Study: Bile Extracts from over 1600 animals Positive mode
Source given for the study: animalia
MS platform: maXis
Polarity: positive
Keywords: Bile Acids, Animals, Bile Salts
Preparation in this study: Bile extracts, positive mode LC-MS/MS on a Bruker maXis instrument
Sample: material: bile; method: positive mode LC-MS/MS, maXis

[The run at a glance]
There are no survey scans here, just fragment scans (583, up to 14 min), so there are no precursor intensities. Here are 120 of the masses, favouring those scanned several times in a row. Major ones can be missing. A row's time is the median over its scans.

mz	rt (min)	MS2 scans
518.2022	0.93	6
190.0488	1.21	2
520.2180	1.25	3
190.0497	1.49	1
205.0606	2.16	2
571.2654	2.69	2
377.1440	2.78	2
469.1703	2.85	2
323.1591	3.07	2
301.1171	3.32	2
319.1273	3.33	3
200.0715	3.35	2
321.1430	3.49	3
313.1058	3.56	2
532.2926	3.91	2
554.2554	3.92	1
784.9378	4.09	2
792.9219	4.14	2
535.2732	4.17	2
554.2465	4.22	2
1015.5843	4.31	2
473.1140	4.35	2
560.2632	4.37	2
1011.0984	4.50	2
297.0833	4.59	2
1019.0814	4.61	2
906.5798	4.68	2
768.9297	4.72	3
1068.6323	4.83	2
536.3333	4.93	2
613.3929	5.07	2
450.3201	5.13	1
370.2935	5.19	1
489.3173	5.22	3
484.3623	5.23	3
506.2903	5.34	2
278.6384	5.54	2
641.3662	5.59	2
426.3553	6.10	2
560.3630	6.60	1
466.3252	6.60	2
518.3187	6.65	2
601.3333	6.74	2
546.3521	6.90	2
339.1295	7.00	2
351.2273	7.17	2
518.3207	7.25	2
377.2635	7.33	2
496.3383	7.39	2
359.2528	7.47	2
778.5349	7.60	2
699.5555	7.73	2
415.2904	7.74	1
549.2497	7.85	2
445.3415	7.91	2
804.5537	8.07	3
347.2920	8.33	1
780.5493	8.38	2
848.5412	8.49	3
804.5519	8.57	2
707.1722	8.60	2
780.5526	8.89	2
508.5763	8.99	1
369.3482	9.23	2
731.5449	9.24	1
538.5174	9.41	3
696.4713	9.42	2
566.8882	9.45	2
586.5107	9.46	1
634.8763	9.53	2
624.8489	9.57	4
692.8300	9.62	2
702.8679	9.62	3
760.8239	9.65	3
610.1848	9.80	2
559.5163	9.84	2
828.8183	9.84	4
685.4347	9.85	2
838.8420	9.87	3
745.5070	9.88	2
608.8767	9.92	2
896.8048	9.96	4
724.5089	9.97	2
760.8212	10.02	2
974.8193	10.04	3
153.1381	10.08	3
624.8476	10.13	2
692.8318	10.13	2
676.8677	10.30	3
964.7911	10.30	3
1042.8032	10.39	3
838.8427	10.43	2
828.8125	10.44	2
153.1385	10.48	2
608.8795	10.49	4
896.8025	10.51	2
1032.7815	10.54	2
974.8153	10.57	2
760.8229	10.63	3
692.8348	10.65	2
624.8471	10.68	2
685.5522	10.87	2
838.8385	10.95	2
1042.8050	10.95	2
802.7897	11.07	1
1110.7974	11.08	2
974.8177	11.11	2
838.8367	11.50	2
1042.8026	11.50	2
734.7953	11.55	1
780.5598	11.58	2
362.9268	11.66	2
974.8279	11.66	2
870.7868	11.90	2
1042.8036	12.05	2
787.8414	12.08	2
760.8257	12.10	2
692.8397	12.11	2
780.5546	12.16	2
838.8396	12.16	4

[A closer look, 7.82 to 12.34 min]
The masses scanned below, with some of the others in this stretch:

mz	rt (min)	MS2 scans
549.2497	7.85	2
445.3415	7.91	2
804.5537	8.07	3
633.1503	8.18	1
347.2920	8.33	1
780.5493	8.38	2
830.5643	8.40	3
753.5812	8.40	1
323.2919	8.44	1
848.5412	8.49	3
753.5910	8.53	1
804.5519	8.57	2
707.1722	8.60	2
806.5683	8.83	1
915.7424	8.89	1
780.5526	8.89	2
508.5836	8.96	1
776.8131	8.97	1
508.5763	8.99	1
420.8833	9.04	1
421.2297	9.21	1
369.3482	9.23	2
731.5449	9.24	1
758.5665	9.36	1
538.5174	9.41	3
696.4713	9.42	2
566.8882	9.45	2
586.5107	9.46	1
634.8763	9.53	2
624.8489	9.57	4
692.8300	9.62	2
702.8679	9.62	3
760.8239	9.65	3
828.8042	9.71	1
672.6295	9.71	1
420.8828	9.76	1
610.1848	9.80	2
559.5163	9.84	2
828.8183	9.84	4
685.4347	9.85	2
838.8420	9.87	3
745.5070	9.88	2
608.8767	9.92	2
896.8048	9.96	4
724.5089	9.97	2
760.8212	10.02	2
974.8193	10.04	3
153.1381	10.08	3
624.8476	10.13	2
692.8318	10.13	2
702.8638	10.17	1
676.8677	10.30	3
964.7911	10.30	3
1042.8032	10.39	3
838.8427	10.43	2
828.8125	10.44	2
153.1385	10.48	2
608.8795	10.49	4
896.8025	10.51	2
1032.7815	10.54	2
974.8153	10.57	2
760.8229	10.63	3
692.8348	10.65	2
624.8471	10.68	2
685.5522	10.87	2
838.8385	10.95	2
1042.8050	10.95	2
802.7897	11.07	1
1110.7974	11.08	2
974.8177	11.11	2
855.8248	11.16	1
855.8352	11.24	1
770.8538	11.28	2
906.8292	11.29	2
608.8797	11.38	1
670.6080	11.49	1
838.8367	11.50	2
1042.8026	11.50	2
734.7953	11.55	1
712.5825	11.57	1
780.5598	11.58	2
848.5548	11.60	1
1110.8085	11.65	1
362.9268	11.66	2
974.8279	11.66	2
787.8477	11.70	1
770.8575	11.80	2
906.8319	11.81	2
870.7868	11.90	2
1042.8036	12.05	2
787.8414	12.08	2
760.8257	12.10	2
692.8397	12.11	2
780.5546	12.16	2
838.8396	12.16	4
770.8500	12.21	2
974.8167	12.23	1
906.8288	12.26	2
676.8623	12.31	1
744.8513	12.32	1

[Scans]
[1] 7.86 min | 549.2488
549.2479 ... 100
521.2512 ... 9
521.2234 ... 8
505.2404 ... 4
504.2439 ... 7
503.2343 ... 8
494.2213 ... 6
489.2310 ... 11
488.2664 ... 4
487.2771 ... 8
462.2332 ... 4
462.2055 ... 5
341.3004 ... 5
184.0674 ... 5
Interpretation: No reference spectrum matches. No confident formula. Precursor loses CO to 521.2512, C2H4O2 to 489.2310.

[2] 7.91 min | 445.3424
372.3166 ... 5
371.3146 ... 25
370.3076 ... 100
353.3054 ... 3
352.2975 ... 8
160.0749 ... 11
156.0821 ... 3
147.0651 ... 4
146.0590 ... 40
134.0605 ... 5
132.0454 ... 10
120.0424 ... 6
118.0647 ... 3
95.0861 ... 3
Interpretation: Ion C27H45N2O3+, likely [M+H]+ of C27H44N2O3; structure open. (p = 0.94).
Candidates for C27H44N2O3 [M+H]+, with the chance of each: CCCCCCCCC=CCCCCCCCCNc1ccccc1C(=O)NCC(=O)O (in silico) 13%; something else 87%
Assigned peaks: 370.3076 = C25H40NO+ loss of C2H5NO2; 352.2975 = C25H38N+ loss of C2H7NO3; 160.0749 = C10H10NO+; 146.0590 = C9H8NO+; 134.0605 = C8H8NO+; 132.0454 = C8H6NO+

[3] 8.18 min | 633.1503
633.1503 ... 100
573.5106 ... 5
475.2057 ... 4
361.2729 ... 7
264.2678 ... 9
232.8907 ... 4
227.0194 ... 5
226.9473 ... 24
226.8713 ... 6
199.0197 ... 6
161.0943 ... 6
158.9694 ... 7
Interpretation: Reads as siloxane background ion. This scan alone may not settle the call. (p = 0.93)

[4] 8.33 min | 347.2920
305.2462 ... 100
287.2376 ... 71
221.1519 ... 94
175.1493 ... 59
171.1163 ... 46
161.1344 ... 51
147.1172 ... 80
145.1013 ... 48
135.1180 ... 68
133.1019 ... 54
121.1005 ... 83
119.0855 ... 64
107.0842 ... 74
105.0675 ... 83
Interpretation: A weak lead: FA 20:4 ester of isopropanol, C23H38O2, [M+H]+. (p = 0.50).
Assigned peaks: 305.2462 = C20H33O2+ loss of C3H6; 287.2376 = C20H31O+ loss of C3H8O; 221.1519 = C14H21O2+ loss of C9H18; 175.1493 = C13H19+ loss of C10H20O2; 171.1163 = C13H15+; 147.1172 = C11H15+; 145.1013 = C11H13+; 135.1180 = C10H15+; 133.1019 = C10H13+; 121.1005 = C9H13+; 119.0855 = C9H11+; 107.0842 = C8H11+

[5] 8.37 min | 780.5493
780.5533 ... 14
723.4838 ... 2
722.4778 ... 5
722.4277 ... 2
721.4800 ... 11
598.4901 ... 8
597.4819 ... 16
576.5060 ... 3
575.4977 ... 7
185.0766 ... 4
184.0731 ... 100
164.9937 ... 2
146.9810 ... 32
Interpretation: Tentative composition C42H80NNaO8P+. (p = 0.62). Class: Glycerophospholipids.
Assigned peaks: 780.5533 = C42H80NNaO8P+ (precursor); 722.4778 = C38H70NNaO8P+ loss of C4H10; 721.4800 = C39H71NaO8P+ loss of C3H9N; 146.9810 = C2H5NaO4P+

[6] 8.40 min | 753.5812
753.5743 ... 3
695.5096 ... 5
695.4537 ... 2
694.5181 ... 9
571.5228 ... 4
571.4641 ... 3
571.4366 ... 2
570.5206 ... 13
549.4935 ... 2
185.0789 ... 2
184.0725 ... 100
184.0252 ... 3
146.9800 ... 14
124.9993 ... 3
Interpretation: Tentative composition C41H83N2NaO6P+. (p = 0.81). Class: Sphingolipids.
Assigned peaks: 695.5096 = C37H73N2NaO6P+ loss of C4H10; 694.5181 = C38H74NNaO6P+ loss of C3H9N

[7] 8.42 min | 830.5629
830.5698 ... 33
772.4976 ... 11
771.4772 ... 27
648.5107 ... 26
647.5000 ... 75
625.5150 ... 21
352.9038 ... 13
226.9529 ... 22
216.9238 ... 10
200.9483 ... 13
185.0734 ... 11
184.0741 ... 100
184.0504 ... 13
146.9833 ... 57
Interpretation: The ion is C46H82NNaO8P+. (p = 0.91). Class: Glycerophospholipids. This scan alone may not settle the call.
Assigned peaks: 830.5698 = C46H82NNaO8P+ (precursor); 146.9833 = C4H4O4P+

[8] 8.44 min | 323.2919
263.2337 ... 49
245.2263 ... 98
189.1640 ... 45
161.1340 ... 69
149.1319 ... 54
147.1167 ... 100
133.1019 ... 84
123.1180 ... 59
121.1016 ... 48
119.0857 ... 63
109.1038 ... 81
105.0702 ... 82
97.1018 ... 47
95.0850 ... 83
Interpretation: The ion is C21H39O2+. This scan alone may not settle the call. (p = 0.92).
Assigned peaks: 245.2263 = C18H29+; 149.1319 = C11H17+ loss of C10H22O2; 147.1167 = C11H15+; 133.1019 = C10H13+; 123.1180 = C9H15+; 121.1016 = C9H13+; 119.0857 = C9H11+; 105.0702 = C8H9+; 97.1018 = C7H13+; 95.0850 = C7H11+

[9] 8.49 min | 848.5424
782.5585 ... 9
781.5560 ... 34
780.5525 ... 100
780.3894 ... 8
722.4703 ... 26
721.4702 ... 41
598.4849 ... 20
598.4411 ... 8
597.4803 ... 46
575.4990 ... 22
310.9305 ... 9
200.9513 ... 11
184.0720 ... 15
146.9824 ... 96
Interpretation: Tentative composition C45H80NNaO10P+. This ion alone may not settle the call. (p = 0.72).
Assigned peaks: 146.9824 = C2H5NaO4P+

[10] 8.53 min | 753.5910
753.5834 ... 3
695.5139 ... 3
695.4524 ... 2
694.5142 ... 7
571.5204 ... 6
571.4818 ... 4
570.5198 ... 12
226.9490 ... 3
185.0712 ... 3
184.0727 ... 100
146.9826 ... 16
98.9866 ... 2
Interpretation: Tentative composition C41H83N2NaO6P+. (p = 0.81). Class: Sphingolipids.
Assigned peaks: 753.5834 = C41H83N2NaO6P+ (precursor); 694.5142 = C38H74NNaO6P+ loss of C3H9N

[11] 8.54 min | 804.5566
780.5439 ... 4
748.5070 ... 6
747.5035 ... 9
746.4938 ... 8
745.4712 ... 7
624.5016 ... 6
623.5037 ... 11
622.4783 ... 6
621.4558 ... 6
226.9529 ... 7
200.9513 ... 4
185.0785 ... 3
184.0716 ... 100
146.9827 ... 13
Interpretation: Likely the lipid PC 38:7 (C46H78NO8P, [M+H]+). This scan alone may not settle the call. (p = 0.77).
Assigned peaks: 621.4558 = C40H61O5+; 184.0716 = C5H15NO4P+; 146.9827 = C4H4O4P+

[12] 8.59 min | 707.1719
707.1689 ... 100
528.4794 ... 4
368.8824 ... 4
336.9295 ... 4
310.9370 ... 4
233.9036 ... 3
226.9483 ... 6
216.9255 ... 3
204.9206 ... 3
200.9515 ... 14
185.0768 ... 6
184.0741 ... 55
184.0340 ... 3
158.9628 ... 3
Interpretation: Reads as siloxane background ion. This scan alone may not settle the call. (p = 0.93)

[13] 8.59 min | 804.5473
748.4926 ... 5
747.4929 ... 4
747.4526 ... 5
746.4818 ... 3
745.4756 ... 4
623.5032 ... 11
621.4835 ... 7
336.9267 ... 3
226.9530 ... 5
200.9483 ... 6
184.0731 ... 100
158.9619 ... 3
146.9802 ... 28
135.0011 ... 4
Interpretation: Ion C46H79NO8P+, likely [M+H]+ of C46H78NO8P; structure open. (p = 0.77). Class: Glycerophospholipids. This scan alone may not settle the call.
Assigned peaks: 748.4926 = C42H71NO8P+ loss of C4H8; 747.4929 = C43H72O8P+ loss of C3H7N; 184.0731 = C5H15NO4P+

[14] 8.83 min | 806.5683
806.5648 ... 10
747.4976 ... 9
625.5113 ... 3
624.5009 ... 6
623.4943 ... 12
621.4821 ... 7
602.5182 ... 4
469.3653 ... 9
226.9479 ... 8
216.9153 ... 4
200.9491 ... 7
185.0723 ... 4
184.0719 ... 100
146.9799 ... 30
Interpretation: Ion C46H81NO8P+, likely [M+H]+ of C46H80NO8P; structure open. (p = 0.90).
Assigned peaks: 806.5648 = C46H81NO8P+ (precursor); 747.4976 = C43H72O8P+ loss of C3H9N; 184.0719 = C5H15NO4P+

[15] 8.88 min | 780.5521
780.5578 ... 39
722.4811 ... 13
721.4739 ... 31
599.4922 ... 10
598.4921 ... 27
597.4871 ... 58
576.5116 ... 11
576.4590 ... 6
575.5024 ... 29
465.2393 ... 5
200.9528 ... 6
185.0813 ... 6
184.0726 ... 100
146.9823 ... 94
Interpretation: Tentative composition C44H79NO8P+. (p = 0.58). Class: Glycerophospholipids.
Assigned peaks: 780.5578 = C44H79NO8P+ (precursor); 722.4811 = C40H69NO8P+ loss of C4H10; 721.4739 = C41H70O8P+ loss of C3H9N; 576.4590 = C35H62NO5+; 575.5024 = C37H67O4+; 465.2393 = C25H38O6P+; 185.0813 = C9H13O4+; 184.0726 = C5H15NO4P+

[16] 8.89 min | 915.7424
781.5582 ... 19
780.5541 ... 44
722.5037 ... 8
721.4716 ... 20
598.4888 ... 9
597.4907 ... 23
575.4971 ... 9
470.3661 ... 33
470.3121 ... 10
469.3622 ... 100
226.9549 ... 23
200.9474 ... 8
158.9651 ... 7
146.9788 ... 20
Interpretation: Tentative composition C58H100NaO6+. This scan alone may not settle the call. Much of the strong signal is not assigned to this ion.

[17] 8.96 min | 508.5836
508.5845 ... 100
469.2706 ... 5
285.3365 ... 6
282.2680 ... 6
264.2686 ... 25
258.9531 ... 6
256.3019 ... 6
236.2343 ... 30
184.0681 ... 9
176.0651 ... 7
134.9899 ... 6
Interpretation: Tentative composition C35H74N+. This scan alone may not settle the call.

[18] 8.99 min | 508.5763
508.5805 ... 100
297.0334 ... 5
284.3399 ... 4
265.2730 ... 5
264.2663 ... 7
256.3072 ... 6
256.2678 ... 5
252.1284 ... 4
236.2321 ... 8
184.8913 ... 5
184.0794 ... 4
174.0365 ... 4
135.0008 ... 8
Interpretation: Tentative composition C35H74N+. This scan alone may not settle the call.

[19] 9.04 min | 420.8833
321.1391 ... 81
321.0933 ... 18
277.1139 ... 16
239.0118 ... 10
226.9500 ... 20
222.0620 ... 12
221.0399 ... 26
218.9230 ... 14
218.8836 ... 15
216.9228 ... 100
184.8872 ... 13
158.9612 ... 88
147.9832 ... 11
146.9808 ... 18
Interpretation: Reads as inorganic or metal-containing ion. (p = 0.80)

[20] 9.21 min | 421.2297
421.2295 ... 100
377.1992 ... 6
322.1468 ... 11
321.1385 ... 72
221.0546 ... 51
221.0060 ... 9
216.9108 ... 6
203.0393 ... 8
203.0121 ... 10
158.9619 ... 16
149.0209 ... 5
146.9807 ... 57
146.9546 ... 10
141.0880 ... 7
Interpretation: Ion C18H39NaO7P+, likely [M+Na]+ of C18H39O7P; structure open.

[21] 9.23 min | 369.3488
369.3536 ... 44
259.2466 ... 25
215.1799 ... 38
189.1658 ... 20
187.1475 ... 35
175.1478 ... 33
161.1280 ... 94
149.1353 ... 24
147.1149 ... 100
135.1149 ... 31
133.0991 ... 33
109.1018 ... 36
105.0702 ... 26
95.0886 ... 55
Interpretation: Tentative composition C27H45+. Much of the strong signal is not assigned to this ion.

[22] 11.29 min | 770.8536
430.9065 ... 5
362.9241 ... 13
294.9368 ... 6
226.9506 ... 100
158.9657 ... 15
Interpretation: Reads as salt cluster ion. (p = 0.90)

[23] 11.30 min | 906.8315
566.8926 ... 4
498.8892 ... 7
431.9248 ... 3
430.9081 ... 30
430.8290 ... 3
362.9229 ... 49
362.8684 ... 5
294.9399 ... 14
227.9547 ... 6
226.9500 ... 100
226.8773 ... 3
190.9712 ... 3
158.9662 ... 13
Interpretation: Reads as salt cluster ion. This scan alone may not settle the call. (p = 0.88)

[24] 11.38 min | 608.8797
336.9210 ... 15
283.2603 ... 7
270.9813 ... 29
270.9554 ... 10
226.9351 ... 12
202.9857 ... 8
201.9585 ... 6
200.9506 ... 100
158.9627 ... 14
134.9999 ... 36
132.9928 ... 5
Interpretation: Reads as inorganic or metal-containing ion. (p = 0.80)

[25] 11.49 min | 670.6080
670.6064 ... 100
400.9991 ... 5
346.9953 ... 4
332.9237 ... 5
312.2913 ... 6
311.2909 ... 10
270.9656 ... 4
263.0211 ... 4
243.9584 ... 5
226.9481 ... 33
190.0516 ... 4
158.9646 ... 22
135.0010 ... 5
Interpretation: Reads as inorganic or metal-containing ion. This scan alone may not settle the call. (p = 0.78)

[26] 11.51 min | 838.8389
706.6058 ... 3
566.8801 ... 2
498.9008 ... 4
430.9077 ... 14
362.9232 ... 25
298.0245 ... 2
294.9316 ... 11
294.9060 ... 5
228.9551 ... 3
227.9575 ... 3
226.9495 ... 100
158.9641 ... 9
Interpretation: Reads as salt cluster ion. (p = 0.89)

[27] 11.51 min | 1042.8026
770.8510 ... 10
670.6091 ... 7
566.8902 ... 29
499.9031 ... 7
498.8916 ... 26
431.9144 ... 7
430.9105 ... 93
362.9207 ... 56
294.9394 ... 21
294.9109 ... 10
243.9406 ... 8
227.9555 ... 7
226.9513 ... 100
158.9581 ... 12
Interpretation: Reads as salt cluster ion. (p = 0.95)

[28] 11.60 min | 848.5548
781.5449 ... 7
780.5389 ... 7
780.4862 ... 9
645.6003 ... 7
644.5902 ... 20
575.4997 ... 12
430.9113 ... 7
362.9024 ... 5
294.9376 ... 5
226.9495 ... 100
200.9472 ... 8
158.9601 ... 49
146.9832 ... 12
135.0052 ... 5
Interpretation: A weak lead: PC 38:4, C46H84NO8P, [M+K]+. This ion alone may not settle the call. (p = 0.50).
Assigned peaks: 781.5449 = C43H83KO7P+ loss of C3HNO; 294.9376 = C9H5KO7P+; 226.9495 = C6H5KO5P+; 158.9601 = C3H5KO3P+

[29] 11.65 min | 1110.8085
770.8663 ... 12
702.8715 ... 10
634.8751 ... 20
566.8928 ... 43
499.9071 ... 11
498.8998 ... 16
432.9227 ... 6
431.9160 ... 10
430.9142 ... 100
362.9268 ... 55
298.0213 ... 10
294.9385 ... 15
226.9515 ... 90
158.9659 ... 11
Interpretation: Likely salt cluster ion: C16H12O28F6Na15+. (p = 0.90)

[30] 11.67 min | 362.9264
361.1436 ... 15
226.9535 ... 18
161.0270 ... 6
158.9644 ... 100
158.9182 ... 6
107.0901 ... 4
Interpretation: Reads as salt cluster ion. This scan alone may not settle the call. (p = 0.75)

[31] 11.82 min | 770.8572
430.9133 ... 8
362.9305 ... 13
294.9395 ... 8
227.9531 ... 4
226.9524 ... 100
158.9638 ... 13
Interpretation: Likely salt cluster ion: C11H7O18F6Na10+. (p = 0.90)

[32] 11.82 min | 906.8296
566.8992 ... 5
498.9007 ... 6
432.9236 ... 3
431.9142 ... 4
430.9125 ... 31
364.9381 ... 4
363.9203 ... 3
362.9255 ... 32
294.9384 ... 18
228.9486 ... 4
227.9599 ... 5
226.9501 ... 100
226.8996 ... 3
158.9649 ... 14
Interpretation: Reads as salt cluster ion. (p = 0.90)

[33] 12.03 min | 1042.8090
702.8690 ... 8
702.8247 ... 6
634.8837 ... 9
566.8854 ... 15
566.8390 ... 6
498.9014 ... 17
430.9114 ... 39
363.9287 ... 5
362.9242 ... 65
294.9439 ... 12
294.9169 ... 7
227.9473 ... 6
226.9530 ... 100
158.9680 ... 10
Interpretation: Likely salt cluster ion: C15H13O28F3Na15+. (p = 0.95)

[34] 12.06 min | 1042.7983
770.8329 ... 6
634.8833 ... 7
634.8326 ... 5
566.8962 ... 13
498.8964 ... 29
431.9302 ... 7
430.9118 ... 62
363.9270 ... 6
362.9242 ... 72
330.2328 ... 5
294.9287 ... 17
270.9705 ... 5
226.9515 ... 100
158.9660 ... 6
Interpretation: Reads as salt cluster ion. (p = 0.94)

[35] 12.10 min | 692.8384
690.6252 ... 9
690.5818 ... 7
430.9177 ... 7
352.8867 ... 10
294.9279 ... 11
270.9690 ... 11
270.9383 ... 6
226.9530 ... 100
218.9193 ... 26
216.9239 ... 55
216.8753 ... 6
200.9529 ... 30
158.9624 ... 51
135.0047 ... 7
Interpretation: Reads as inorganic or metal-containing ion. (p = 0.80)

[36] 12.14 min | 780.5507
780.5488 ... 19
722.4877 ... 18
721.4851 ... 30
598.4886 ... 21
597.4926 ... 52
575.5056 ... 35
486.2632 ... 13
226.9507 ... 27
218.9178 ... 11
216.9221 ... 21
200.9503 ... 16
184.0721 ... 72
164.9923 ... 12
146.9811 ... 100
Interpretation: Likely the lipid PC 34:2 (C42H80NO8P, [M+Na]+). (p = 0.89).
Assigned peaks: 780.5488 = C42H80NNaO8P+ (precursor); 598.4886 = C33H70NNaO4P+ loss of C9H10O4; 486.2632 = C24H41NO7P+; 164.9923 = C2H7NaO5P+; 146.9811 = C2H5NaO4P+

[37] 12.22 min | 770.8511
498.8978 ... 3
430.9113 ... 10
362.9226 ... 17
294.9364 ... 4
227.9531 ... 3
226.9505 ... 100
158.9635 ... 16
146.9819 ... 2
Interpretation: Reads as salt cluster ion. This scan alone may not settle the call. (p = 0.88)

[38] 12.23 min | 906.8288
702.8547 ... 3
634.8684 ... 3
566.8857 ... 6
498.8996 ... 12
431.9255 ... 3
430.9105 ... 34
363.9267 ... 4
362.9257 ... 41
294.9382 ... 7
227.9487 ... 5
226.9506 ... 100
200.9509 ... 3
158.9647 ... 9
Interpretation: Reads as salt cluster ion. (p = 0.90)

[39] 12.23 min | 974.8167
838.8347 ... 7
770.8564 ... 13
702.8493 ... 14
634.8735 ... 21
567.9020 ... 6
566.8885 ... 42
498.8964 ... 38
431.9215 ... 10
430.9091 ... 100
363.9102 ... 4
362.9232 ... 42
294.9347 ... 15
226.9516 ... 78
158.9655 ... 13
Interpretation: Reads as salt cluster ion. (p = 0.65)

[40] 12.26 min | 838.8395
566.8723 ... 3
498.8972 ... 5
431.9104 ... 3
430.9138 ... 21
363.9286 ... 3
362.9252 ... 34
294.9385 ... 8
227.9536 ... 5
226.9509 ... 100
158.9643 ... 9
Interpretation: Reads as salt cluster ion. (p = 0.89)

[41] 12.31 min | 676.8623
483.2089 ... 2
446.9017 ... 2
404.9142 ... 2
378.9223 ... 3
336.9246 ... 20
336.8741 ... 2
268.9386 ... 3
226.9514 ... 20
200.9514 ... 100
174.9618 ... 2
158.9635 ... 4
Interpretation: Reads as inorganic or metal-containing ion. (p = 0.80)

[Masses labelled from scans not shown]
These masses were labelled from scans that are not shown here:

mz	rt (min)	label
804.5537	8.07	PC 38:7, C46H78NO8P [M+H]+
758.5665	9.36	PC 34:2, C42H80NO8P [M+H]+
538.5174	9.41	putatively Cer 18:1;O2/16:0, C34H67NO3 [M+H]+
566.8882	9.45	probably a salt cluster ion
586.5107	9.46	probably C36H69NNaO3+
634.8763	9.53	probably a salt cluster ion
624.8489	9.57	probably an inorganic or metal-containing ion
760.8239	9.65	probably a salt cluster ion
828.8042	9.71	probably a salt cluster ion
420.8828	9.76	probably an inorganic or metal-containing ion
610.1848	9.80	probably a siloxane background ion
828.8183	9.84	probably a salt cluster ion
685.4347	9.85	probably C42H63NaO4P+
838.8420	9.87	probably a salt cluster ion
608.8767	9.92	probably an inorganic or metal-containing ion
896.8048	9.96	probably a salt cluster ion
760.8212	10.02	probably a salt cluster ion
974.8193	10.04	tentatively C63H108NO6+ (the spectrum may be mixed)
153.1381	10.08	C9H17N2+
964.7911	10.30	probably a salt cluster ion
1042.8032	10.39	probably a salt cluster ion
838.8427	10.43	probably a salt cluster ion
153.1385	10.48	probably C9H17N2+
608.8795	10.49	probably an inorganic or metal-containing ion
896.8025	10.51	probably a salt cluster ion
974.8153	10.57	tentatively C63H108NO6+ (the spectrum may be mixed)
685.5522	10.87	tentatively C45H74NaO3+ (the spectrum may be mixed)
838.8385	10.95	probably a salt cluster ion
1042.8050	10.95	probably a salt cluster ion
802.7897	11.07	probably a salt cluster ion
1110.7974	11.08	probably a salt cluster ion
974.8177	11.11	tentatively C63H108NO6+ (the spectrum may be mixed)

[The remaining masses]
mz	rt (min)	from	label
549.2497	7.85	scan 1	not assigned
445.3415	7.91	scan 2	probably C27H44N2O3 [M+H]+
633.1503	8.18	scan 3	probably a siloxane background ion
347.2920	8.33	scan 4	tentatively FA 20:4 ester of isopropanol, C23H38O2 [M+H]+
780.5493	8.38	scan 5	tentatively C42H80NNaO8P+
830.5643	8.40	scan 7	probably C46H82NNaO8P+
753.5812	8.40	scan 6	tentatively C41H83N2NaO6P+
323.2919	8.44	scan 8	probably C21H39O2+
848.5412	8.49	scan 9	tentatively C45H80NNaO10P+
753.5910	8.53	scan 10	tentatively C41H83N2NaO6P+
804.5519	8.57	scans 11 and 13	likely PC 38:7, C46H78NO8P [M+H]+
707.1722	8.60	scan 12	probably a siloxane background ion
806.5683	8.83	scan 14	probably C46H80NO8P [M+H]+
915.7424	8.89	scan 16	tentatively C58H100NaO6+ (the spectrum may be mixed)
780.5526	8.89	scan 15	tentatively C44H79NO8P+
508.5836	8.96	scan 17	tentatively C35H74N+
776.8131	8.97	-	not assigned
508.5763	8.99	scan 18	tentatively C35H74N+
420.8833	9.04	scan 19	probably an inorganic or metal-containing ion
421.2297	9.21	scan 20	probably C18H39O7P [M+Na]+
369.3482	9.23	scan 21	tentatively C27H45+ (the spectrum may be mixed)
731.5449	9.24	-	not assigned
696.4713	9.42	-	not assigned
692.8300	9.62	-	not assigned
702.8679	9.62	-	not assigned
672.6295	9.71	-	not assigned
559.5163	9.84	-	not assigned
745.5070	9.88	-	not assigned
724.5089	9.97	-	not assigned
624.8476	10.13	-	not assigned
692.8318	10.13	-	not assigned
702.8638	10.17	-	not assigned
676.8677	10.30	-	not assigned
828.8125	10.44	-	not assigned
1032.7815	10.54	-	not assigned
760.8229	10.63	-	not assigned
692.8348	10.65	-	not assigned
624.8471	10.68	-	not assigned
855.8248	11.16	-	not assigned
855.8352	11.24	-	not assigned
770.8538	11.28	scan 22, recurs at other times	probably a salt cluster ion (perhaps background, or a peak's tail)
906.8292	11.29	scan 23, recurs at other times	probably a salt cluster ion (perhaps background, or a peak's tail)
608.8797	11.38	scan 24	probably an inorganic or metal-containing ion
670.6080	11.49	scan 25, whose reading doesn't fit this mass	not assigned
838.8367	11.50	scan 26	probably a salt cluster ion
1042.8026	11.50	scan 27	probably a salt cluster ion
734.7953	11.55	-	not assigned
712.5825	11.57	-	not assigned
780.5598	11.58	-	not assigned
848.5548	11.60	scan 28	tentatively PC 38:4, C46H84NO8P [M+K]+
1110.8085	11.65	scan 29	probably a salt cluster ion
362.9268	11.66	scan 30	probably a salt cluster ion
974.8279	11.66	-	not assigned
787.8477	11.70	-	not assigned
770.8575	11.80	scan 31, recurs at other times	probably a salt cluster ion (perhaps background, or a peak's tail)
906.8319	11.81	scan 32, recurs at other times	probably a salt cluster ion (perhaps background, or a peak's tail)
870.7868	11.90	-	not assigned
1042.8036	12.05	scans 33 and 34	probably a salt cluster ion
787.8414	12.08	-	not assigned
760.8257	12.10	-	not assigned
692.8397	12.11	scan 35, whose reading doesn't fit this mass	not assigned
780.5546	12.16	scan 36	likely PC 34:2, C42H80NO8P [M+Na]+
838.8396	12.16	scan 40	probably a salt cluster ion
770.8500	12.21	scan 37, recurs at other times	probably a salt cluster ion (perhaps background, or a peak's tail)
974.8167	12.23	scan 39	probably a salt cluster ion
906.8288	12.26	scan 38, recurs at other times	probably a salt cluster ion (perhaps background, or a peak's tail)
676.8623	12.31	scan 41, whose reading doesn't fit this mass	not assigned
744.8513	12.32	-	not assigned